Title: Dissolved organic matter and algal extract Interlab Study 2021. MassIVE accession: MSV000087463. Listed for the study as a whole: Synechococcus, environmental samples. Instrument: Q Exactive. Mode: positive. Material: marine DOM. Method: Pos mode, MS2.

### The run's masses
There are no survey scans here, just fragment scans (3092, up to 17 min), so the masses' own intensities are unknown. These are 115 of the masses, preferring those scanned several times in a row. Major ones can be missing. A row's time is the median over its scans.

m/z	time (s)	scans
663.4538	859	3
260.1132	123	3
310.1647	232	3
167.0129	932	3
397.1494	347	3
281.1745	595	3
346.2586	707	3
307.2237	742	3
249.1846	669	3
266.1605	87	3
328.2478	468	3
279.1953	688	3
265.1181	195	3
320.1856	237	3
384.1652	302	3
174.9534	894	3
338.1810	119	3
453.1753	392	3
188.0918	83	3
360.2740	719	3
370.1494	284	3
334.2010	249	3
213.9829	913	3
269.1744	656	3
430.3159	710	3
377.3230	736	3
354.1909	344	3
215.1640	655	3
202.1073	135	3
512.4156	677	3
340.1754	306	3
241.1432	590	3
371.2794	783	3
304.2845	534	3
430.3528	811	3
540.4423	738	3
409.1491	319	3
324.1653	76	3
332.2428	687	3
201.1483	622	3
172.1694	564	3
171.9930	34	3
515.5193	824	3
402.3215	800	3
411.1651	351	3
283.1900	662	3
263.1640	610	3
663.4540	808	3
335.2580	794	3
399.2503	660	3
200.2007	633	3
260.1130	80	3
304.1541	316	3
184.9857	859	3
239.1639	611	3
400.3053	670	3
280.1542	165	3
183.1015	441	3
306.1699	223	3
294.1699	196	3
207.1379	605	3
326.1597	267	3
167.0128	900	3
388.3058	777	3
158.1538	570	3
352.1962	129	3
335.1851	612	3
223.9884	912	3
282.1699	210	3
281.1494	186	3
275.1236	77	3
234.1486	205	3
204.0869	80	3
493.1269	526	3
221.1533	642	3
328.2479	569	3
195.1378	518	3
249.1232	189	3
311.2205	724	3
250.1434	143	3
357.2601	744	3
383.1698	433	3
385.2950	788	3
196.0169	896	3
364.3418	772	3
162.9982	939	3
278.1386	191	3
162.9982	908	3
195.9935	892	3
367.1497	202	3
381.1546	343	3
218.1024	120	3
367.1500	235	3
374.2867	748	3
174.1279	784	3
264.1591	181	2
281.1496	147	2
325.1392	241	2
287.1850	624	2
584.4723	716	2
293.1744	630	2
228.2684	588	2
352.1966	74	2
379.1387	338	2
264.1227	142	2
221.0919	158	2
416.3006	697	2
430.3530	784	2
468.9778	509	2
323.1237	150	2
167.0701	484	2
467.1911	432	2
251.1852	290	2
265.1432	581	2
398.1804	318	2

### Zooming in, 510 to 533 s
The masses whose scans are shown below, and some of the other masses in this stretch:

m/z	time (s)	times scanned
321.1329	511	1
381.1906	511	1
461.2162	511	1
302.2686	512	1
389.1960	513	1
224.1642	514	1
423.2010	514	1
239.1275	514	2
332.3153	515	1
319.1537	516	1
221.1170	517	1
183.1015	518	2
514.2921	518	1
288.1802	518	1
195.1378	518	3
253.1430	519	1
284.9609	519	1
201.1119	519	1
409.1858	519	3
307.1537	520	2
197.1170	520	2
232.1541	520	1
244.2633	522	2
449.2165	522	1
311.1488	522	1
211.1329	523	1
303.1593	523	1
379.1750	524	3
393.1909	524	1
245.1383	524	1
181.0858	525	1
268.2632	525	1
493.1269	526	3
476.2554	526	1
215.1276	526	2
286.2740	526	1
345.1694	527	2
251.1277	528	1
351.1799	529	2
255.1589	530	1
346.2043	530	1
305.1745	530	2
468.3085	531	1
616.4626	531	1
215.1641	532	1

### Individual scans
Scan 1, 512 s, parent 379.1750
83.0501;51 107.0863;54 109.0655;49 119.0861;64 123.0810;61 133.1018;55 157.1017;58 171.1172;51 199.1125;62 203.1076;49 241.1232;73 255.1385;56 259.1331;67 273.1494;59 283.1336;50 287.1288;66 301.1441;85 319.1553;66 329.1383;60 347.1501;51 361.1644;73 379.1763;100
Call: Neutral losses: CH4O to 347.1501, C2H4O2 to 319.1553, C6H12O6 to 199.1125. Ion C20H27O7+, likely [M+H]+ of C20H26O7; structure open. (p = 0.86)

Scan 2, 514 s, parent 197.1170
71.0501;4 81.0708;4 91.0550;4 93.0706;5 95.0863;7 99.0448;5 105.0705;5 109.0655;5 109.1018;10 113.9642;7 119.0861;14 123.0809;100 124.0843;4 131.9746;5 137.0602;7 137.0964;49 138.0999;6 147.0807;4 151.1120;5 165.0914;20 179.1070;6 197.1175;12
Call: Ion formula C11H17O3+; adduct and structure open. (p = 1.00)

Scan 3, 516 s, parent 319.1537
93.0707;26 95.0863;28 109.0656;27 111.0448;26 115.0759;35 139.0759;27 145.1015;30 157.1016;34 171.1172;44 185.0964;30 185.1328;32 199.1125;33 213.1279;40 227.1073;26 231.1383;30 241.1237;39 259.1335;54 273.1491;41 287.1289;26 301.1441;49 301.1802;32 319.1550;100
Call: Ion formula C18H23O5+; adduct and structure open. (p = 1.00)

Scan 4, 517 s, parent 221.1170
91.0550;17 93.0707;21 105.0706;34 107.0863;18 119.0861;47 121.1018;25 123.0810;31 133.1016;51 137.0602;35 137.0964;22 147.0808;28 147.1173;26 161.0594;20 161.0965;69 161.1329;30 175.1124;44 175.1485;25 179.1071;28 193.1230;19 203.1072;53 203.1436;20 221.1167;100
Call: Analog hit: Dihydroartemisinin | CC1CCC2C(C)C(O)OC3OC4(C)CCC1C32OO4 | [M+H-2H2O]+ | delta -28.0313 | -C2H4. Ion formula C13H17O3+. Treat the relationship as a lead only.

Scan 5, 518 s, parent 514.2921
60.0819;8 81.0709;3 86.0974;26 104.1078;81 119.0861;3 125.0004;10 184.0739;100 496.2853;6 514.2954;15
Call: [M+H]+ of LPC 18:5, C26H44NO7P (rule-based lipid annotation). The chain is known only by its carbons and double bonds.

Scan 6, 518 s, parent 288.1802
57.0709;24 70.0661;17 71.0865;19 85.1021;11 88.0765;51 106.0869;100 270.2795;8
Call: Ion formula C14H26NO5+; adduct and structure open. (p = 0.99)

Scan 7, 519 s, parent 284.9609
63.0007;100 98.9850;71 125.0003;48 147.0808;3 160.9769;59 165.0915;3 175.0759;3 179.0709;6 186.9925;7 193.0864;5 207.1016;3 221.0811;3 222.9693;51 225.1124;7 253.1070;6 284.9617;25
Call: Neutral formula C6H12Cl3O4P ([M+H]+); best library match Tris(2-chloroethyl) phosphate, SMILES O=P(OCCCl)(OCCCl)OCCCl.

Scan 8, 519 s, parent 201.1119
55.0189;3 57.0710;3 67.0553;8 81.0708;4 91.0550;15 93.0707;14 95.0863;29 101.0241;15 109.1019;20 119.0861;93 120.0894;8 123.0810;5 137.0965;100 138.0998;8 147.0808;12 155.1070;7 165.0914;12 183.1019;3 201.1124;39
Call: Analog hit: Azelaic acid | O=C(O)CCCCCCCC(=O)O | [M+H]+ | delta +12.0000 | +C. Ion C10H17O4+, neutral C10H16O4. Treat the relationship as a lead only.

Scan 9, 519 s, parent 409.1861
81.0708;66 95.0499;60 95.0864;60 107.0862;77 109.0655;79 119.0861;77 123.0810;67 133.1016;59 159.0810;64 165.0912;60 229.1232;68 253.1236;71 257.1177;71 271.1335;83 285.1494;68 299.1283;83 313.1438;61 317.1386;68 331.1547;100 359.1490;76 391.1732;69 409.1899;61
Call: Ion C21H29O8+, likely [M+H]+ of C21H28O8; structure open. (p = 0.96)

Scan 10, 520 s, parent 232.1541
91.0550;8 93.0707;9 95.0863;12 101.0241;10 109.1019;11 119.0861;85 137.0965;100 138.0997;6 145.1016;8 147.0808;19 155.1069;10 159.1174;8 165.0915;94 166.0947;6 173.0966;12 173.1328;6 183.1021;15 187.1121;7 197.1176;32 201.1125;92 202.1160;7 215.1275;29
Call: Ion formula C11H22NO4+; adduct and structure open. (p = 1.00)

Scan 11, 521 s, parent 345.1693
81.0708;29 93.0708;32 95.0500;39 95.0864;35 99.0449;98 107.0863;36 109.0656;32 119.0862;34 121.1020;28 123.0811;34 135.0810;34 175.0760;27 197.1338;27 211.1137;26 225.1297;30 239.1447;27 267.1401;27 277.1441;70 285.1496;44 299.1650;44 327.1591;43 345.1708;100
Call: Ion formula C20H25O5+; adduct and structure open. (p = 1.00)

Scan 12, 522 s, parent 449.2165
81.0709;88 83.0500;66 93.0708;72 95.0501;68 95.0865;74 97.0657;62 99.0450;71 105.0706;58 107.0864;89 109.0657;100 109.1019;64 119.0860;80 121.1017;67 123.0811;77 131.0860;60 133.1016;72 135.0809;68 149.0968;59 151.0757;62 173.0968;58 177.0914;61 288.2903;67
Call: Ion C24H33O8+, likely [M+H]+ of C24H32O8; structure open. (p = 0.93)

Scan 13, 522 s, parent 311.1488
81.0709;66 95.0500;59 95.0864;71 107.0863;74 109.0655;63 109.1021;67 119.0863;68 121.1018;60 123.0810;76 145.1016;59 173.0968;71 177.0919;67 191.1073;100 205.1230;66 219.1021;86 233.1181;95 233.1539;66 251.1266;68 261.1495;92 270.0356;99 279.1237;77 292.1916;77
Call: Ion C16H23O6+, likely [M+H]+ of C16H22O6; structure open. (p = 0.91)

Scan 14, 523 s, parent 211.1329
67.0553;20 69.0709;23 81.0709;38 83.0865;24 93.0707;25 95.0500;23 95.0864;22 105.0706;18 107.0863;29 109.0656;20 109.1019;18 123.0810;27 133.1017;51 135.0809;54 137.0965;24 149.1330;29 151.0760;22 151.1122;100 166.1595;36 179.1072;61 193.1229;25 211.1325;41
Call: Ion formula C12H19O3+; adduct and structure open. (p = 1.00)

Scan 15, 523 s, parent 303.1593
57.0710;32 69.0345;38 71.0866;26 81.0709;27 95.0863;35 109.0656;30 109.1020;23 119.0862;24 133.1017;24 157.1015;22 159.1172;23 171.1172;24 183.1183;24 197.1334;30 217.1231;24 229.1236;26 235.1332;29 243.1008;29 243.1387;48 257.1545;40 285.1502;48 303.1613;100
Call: Ion formula C18H23O4+; adduct and structure open. (p = 0.94)

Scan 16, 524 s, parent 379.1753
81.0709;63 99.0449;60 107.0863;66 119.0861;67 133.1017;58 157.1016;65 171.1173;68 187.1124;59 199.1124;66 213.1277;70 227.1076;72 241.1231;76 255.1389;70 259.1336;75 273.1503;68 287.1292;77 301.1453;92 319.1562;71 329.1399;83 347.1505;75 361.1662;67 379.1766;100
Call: Ion C20H27O7+, likely [M+H]+ of C20H26O7; structure open. (p = 0.90)

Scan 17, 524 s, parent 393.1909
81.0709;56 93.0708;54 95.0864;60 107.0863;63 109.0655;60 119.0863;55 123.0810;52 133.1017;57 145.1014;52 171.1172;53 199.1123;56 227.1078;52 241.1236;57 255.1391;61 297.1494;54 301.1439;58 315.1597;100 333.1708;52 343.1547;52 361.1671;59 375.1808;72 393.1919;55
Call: Ion C21H29O7+, likely [M+H]+ of C21H28O7; structure open. (p = 0.84)

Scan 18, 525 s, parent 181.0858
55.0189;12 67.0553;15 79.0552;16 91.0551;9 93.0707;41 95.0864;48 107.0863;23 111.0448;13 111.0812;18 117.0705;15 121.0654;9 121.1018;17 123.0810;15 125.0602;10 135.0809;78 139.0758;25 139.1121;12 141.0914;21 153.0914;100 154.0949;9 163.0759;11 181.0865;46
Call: Ion formula C10H13O3+; adduct and structure open. (p = 1.00)

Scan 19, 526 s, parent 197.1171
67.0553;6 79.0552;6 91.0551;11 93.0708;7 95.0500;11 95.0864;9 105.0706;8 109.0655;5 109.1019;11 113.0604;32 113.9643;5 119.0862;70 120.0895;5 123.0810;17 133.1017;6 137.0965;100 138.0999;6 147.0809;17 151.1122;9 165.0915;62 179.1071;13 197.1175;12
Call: Ion formula C11H17O3+; adduct and structure open. (p = 1.00).
Ranked candidates for C11H16O3 [M+H]+: Loliolide, CC1(C)CC(O)CC2(C)OC(=O)C=C12, p=0.35; not listed, p=0.65

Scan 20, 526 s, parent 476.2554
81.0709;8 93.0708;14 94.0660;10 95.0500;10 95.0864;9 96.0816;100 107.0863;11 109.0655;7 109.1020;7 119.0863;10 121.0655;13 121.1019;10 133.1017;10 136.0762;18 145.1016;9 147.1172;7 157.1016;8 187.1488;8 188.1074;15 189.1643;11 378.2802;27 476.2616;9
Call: Neutral losses: H3PO4 to 378.2802. Small ions: 136.0762 C8H10NO+, 121.0655 C8H9O+, 107.0863 C8H11+, 96.0816 C6H10N+, 93.0708 C7H9+. Possible markers: 136.0762 (tyrosine immonium). Candidate ion formulas, none certain: C26H39NO5P+, score 0.27.

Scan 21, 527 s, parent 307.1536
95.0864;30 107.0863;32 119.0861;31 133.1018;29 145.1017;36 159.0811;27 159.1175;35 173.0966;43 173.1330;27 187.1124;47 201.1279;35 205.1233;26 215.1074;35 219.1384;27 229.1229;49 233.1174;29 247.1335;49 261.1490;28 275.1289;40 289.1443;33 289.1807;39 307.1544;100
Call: Ion formula C17H23O5+; adduct and structure open. (p = 1.00)

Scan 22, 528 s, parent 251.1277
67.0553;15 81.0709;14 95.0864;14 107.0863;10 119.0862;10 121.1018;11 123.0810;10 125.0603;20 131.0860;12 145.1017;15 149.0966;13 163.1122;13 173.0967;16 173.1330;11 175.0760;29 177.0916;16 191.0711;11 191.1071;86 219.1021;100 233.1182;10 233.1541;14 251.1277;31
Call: Ion formula C14H19O4+; adduct and structure open. (p = 1.00)

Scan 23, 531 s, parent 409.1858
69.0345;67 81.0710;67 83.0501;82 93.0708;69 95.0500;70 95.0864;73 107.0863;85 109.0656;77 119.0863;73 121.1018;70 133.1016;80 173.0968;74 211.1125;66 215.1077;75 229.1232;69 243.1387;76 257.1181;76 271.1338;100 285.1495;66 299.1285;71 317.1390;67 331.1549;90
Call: Neutral losses: C6H12O6 to 229.1232. Ion C21H29O8+, likely [M+H]+ of C21H28O8; structure open. (p = 0.87)

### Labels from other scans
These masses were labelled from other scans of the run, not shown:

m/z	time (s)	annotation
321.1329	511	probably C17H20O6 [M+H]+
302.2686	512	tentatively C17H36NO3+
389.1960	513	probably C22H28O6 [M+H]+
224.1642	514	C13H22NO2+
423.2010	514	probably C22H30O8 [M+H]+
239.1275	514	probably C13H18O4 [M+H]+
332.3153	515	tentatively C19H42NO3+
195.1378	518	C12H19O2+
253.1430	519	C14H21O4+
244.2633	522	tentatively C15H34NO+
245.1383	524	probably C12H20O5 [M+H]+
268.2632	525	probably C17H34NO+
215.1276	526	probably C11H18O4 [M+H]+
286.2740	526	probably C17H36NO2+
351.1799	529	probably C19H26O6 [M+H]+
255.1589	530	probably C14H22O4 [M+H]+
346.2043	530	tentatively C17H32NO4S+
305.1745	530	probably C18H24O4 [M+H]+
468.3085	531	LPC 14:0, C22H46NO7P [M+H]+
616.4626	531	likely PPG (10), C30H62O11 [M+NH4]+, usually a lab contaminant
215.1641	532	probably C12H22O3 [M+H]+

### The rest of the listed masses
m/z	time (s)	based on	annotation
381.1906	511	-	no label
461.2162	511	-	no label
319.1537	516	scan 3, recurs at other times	C18H23O5+ (perhaps background, or a peak's tail)
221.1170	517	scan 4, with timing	probably [M+H-H2O]+ of the molecule that gives 239.1275 (C13H18O4)
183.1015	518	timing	probably [M+H-H2O]+ of the molecule that gives 201.1119 (C10H16O4)
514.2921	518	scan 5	LPC 18:5, C26H44NO7P [M+H]+
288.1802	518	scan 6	C14H26NO5+
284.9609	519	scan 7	putatively Tris(2-chloroethyl) phosphate, C6H12Cl3O4P [M+H]+, usually a lab contaminant
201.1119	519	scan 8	probably C10H16O4 [M+H]+
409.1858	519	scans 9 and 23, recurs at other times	probably C21H28O8 [M+H]+ (perhaps background, or a peak's tail)
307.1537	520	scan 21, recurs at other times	C17H23O5+ (perhaps background, or a peak's tail)
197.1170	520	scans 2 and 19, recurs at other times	C11H17O3+ (perhaps background, or a peak's tail)
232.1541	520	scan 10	C11H22NO4+
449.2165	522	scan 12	probably C24H32O8 [M+H]+
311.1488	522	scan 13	probably C16H22O6 [M+H]+
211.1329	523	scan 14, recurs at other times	C12H19O3+ (perhaps background, or a peak's tail)
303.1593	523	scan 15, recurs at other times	C18H23O4+ (perhaps background, or a peak's tail)
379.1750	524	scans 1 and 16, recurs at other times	probably C20H26O7 [M+H]+ (perhaps background, or a peak's tail)
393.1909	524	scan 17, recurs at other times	probably C21H28O7 [M+H]+ (perhaps background, or a peak's tail)
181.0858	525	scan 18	C10H13O3+
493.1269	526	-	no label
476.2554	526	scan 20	no label
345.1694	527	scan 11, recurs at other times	C20H25O5+ (perhaps background, or a peak's tail)
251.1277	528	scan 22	C14H19O4+

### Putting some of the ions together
- At 514 s, 2 masses probably come from one molecule, C13H18O4: 239.1275 [M+H]+ and 221.1170 [M+H-H2O]+.
- At 519 s, 2 masses probably come from one molecule, C10H16O4: 201.1119 [M+H]+ and 183.1015 [M+H-H2O]+.